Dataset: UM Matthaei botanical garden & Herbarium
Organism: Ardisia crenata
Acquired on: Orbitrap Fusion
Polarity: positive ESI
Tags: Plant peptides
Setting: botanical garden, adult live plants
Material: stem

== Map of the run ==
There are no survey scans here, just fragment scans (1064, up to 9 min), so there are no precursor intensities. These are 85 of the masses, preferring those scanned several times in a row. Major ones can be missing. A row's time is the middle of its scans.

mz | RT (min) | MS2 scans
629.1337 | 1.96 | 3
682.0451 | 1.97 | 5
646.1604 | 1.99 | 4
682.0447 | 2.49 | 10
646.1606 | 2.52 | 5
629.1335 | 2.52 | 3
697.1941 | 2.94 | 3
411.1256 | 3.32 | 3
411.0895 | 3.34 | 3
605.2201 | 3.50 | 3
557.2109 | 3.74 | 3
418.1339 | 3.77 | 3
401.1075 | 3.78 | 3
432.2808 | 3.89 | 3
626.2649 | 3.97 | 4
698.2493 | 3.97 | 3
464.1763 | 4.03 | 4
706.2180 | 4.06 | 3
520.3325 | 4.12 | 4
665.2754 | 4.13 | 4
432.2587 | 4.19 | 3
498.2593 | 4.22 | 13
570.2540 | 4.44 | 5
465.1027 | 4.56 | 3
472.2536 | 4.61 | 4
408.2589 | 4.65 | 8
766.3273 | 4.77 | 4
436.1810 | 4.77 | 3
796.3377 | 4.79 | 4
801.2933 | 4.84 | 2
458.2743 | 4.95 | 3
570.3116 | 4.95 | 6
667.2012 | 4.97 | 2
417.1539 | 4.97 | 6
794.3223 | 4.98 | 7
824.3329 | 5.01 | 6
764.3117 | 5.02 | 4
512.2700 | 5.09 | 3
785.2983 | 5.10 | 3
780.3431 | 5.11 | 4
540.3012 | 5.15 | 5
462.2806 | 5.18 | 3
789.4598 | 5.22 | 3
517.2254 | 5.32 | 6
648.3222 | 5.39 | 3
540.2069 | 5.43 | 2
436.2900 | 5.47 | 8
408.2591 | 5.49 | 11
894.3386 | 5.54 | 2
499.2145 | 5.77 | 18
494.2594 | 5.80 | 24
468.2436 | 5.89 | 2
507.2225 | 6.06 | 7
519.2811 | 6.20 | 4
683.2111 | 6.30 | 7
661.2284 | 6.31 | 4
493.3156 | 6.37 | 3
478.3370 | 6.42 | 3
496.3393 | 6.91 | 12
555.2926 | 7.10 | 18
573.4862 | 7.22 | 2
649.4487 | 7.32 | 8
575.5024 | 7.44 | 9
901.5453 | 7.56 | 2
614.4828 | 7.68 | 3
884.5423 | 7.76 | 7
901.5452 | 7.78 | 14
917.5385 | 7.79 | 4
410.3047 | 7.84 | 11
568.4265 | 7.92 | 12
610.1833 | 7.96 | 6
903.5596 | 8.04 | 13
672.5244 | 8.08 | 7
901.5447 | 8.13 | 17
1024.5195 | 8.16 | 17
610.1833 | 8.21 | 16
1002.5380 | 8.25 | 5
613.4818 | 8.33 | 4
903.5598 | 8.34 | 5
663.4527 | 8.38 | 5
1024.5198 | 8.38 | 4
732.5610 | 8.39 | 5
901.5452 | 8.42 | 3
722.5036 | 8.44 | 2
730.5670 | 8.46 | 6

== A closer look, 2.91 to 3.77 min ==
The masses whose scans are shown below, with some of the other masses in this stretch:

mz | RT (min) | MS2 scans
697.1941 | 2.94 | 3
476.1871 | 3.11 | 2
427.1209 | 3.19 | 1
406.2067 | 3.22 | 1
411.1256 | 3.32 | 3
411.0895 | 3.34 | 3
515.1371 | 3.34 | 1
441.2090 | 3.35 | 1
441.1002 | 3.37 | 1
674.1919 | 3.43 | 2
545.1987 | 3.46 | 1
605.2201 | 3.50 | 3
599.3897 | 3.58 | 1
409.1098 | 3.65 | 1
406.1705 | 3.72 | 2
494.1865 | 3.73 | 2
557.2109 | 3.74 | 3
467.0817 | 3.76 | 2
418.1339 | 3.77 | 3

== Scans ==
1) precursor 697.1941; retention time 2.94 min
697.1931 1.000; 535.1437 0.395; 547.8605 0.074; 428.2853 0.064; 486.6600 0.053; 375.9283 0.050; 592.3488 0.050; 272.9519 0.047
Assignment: Ion formula probably C29H38NaO18+. Confidence 0.78.

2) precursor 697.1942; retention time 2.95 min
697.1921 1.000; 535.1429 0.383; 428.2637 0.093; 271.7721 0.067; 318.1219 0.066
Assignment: Ion formula probably C29H38NaO18+. Confidence 0.86.
Peak assignments: 697.1921 precursor | 535.1429 C23H28NaO13+ | 318.1219 C19H19NaO3+•

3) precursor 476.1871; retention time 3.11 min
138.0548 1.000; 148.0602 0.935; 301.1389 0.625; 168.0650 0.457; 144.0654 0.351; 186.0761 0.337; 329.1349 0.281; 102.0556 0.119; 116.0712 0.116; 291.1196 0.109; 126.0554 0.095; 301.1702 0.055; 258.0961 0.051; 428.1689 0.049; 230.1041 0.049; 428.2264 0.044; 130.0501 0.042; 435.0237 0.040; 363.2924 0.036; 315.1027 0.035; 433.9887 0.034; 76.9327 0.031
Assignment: Putatively (anNAM)-Ae (C19H29N3O11, [M+H]+): CC(=O)NC1C2OCC(O2)C(O)C1OC(C)C(=O)NC(C)C(=O)NC(CCC(=O)O)C(=O)O. Compound class: Organic acids and derivatives > Carboxylic acids and derivatives.
Peak assignments: 329.1349 C14H21N2O7+ from *C(=O)C(C)NC(=O)C(C)OC1C(O)C2COC(O2)C1NC(C)=O | 301.1389 C13H21N2O6+ from *C(C)NC(=O)C(C)OC1C(O)C2COC(O2)C1NC(C)=O | 186.0761 C8H12NO4+ from *C1C(O)C2COC(O2)C1NC(C)=O | 168.0650 C8H10NO3+ | 148.0602 C5H10NO4+ from *NC(CCC(=O)O)C(=O)O | 144.0654 C6H10NO3+ | 138.0548 C7H8NO2+ | 130.0501 C5H8NO3+ | 126.0554 C6H8NO2+ | 116.0712 C5H10NO2+ | 102.0556 C4H8NO2+

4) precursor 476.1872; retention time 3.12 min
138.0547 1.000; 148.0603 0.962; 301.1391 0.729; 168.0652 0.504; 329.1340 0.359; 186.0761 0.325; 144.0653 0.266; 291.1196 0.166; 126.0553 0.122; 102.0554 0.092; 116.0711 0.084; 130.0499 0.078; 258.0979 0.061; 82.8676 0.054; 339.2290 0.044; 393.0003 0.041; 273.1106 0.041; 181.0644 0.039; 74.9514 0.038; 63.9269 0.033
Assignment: Tentative: (anNAM)-Ae (C19H29N3O11, [M+H]+), CC(=O)NC1C2OCC(O2)C(O)C1OC(C)C(=O)NC(C)C(=O)NC(CCC(=O)O)C(=O)O, or a close isomer. Belongs to Carboxylic acids and derivatives.
Peak assignments: 329.1340 C14H21N2O7+ | 301.1391 C13H21N2O6+ | 258.0979 C11H16NO6+ | 186.0761 C8H12NO4+ | 168.0652 C8H10NO3+ | 148.0603 C5H10NO4+ | 144.0653 C6H10NO3+ | 138.0547 C7H8NO2+ | 130.0499 C5H8NO3+ | 126.0553 C6H8NO2+ | 116.0711 C5H10NO2+ | 102.0554 C4H8NO2+

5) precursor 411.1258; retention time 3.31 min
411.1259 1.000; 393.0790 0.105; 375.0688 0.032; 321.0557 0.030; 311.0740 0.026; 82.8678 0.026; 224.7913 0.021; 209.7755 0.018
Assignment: The ion is C17H24NaO10+. This scan alone may not settle the call.

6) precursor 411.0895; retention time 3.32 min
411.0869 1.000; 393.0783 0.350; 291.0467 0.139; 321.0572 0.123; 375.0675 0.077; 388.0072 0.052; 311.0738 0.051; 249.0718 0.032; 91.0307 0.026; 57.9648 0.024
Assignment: Neutral losses: H2O to 393.0783.

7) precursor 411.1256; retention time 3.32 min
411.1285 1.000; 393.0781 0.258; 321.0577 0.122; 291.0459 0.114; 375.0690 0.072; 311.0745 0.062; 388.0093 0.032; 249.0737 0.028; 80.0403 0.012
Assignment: The ion is C17H24NaO10+. This scan alone may not settle the call.

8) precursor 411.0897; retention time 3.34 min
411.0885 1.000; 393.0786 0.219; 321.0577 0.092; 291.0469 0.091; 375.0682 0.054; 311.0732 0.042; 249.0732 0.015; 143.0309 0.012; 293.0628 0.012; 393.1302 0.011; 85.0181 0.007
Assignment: Likely formula C16H20O11 ([M+Na]+, ion C16H20NaO11+). Confidence 0.91.
Peak assignments: 411.0885 precursor | 393.0786 C16H18NaO10+ (loss of H2O) | 321.0577 C13H14NaO8+ (loss of C3H6O3) | 311.0732 C12H16NaO8+ | 293.0628 C12H14NaO7+ | 291.0469 C12H12NaO7+ | 249.0732 C11H14NaO5+ | 143.0309 C4H8NaO4+
Possible structures for C16H20O11 [M+Na]+ (probability): O=C(O)CCC(=O)c1c(O)cc(O)c(C2OC(CO)C(O)C(O)C2O)c1O (in silico), p=17% | not listed, p=83%

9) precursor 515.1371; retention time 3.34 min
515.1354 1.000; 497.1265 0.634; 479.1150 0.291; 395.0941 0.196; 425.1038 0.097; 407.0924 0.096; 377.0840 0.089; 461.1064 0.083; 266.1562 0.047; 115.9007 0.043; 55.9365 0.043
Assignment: Likely formula C20H28O14 ([M+Na]+, ion C20H28NaO14+). Confidence 0.98. Class: Organooxygen compounds.
Peak assignments: 515.1354 precursor | 497.1265 C20H26NaO13+ (loss of H2O) | 395.0941 C16H20NaO10+ | 377.0840 C16H18NaO9+

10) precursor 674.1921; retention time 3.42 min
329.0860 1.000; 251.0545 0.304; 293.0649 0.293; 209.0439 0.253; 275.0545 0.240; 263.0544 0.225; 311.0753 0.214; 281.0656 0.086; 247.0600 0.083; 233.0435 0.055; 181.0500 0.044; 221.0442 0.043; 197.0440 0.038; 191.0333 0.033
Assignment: The ion is C28H36NO18+. Confidence 0.96.
Peak assignments: 329.0860 C14H17O9+ | 311.0753 C14H15O8+ | 293.0649 C14H13O7+ | 281.0656 C13H13O7+ | 275.0545 C14H11O6+ | 263.0544 C13H11O6+ | 251.0545 C12H11O6+ | 247.0600 C13H11O5+ | 221.0442 C11H9O5+ | 209.0439 C10H9O5+ | 181.0500 C9H9O4+

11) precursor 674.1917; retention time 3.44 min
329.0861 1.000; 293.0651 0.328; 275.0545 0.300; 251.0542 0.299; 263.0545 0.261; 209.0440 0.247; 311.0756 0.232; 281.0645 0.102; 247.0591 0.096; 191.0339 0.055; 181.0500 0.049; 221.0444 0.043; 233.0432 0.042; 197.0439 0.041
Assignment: The ion is C28H36NO18+. Confidence 0.96.
Peak assignments: 329.0861 C14H17O9+ | 311.0756 C14H15O8+ | 293.0651 C14H13O7+ | 275.0545 C14H11O6+ | 263.0545 C13H11O6+ | 251.0542 C12H11O6+ | 221.0444 C11H9O5+ | 209.0440 C10H9O5+ | 197.0439 C9H9O5+ | 191.0339 C10H7O4+ | 181.0500 C9H9O4+

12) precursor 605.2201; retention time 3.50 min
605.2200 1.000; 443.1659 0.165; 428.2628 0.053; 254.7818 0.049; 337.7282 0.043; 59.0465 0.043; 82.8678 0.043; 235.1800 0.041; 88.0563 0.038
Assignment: Ion formula probably C28H38NaO13+.

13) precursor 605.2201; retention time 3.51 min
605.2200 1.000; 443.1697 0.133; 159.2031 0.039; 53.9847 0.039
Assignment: Likely formula C28H38O13 ([M+Na]+, ion C28H38NaO13+). Confidence 0.70.
Peak assignments: 605.2200 precursor | 443.1697 C24H27O8+

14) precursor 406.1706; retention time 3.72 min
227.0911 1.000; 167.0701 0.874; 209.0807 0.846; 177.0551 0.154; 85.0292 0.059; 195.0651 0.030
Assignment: Likely formula C17H24O10 ([M+NH4]+, ion C17H28NO10+). Confidence 0.99. Class: Organooxygen compounds.
Peak assignments: 227.0911 C11H15O5+ | 209.0807 C11H13O4+ | 177.0551 C10H9O3+ | 167.0701 C9H11O3+ | 85.0292 C4H5O2+
Possible structures for C17H24O10 [M+NH4]+ (probability): COc1cc(CCC(=O)O)cc(OC)c1OC1OC(CO)C(O)C(O)C1O (in silico), p=16% | COc1cc(CCC(=O)OC2OC(CO)C(O)C(O)C2O)cc(OC)c1O (in silico), p=3% | not listed, p=81%

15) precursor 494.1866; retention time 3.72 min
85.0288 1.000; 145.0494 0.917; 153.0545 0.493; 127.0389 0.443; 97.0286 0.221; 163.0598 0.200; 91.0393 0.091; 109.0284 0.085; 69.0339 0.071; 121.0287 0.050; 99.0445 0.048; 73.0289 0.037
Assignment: Likely formula C20H28O13 ([M+NH4]+, ion C20H32NO13+). Confidence 1.00.
Peak assignments: 163.0598 C6H11O5+ | 153.0545 C8H9O3+ | 145.0494 C6H9O4+ | 127.0389 C6H7O3+ | 121.0287 C7H5O2+ | 109.0284 C6H5O2+ | 99.0445 C5H7O2+ | 97.0286 C5H5O2+ | 91.0393 C3H7O3+ | 85.0288 C4H5O2+ | 69.0339 C4H5O+
Possible structures for C20H28O13 [M+NH4]+ (probability): COC(=O)c1ccc(OC2OC(CO)C(O)C(O)C2OC2OC(CO)C(O)C(O)C2O)cc1, p=9% | COC(=O)c1ccc(OC2OC(CO)C(OC3OC(CO)C(O)C(O)C3O)C(O)C2O)cc1, p=7% | COC(=O)c1ccccc1OC1OC(COC2OC(CO)C(O)C(O)C2O)C(O)C(O)C1O (in silico), p=7% | COC(=O)c1ccccc1OC1OC(CO)C(O)C(O)C1OC1OC(CO)C(O)C(O)C1O, p=4% | COC(=O)c1ccccc1OC1OC(CO)C(OC2OC(CO)C(O)C(O)C2O)C(O)C1O, p=3% | not listed, p=70%

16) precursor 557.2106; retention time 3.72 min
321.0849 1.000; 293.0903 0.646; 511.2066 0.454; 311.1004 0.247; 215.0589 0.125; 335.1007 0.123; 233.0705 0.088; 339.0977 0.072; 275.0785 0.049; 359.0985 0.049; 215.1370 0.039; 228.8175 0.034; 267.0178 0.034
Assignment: Ion formula probably C26H34N2NaO10+. This ion alone may not settle the call. Confidence 0.56.
Peak assignments: 511.2066 C25H32N2NaO8+ (loss of CH2O2) | 339.0977 C18H15N2O5+ | 335.1007 C17H16N2NaO4+ | 321.0849 C16H14N2NaO4+ | 311.1004 C15H16N2NaO4+ | 293.0903 C15H14N2NaO3+ | 275.0785 C15H12N2NaO2+ | 233.0705 C15H9N2O+ | 215.0589 C13H8N2Na+

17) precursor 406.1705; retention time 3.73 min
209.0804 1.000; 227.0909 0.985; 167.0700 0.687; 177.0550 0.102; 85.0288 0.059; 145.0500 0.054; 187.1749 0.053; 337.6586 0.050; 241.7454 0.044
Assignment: Likely formula C17H24O10 ([M+NH4]+, ion C17H28NO10+). Confidence 0.98. Class: Organooxygen compounds.
Peak assignments: 227.0909 C11H15O5+ | 209.0804 C11H13O4+ | 177.0550 C10H9O3+ | 167.0700 C9H11O3+ | 145.0500 C6H9O4+ | 85.0288 C4H5O2+
Possible structures for C17H24O10 [M+NH4]+ (probability): COc1cc(CCC(=O)O)cc(OC)c1OC1OC(CO)C(O)C(O)C1O (in silico), p=16% | COc1cc(CCC(=O)OC2OC(CO)C(O)C(O)C2O)cc(OC)c1O (in silico), p=3% | not listed, p=81%

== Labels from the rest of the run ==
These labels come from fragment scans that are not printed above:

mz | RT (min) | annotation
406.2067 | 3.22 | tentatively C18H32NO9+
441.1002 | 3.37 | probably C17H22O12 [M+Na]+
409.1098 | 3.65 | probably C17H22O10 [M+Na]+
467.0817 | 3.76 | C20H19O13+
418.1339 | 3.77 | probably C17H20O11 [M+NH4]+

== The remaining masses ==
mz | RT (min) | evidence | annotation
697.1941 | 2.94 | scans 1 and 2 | tentatively C29H38NaO18+
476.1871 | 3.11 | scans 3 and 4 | putatively (anNAM)-Ae, C19H29N3O11 [M+H]+
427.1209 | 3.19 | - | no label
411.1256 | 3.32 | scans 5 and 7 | probably C17H24NaO10+
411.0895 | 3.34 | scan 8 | probably C16H20O11 [M+Na]+
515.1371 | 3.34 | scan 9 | probably C20H28O14 [M+Na]+
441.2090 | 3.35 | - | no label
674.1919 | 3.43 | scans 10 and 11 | C28H36NO18+
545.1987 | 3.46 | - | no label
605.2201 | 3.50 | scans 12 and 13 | probably C28H38O13 [M+Na]+
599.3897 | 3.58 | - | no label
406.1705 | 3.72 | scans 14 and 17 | probably C17H24O10 [M+NH4]+
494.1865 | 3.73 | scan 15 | probably C20H28O13 [M+NH4]+
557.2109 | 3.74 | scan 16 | tentatively C26H34N2NaO10+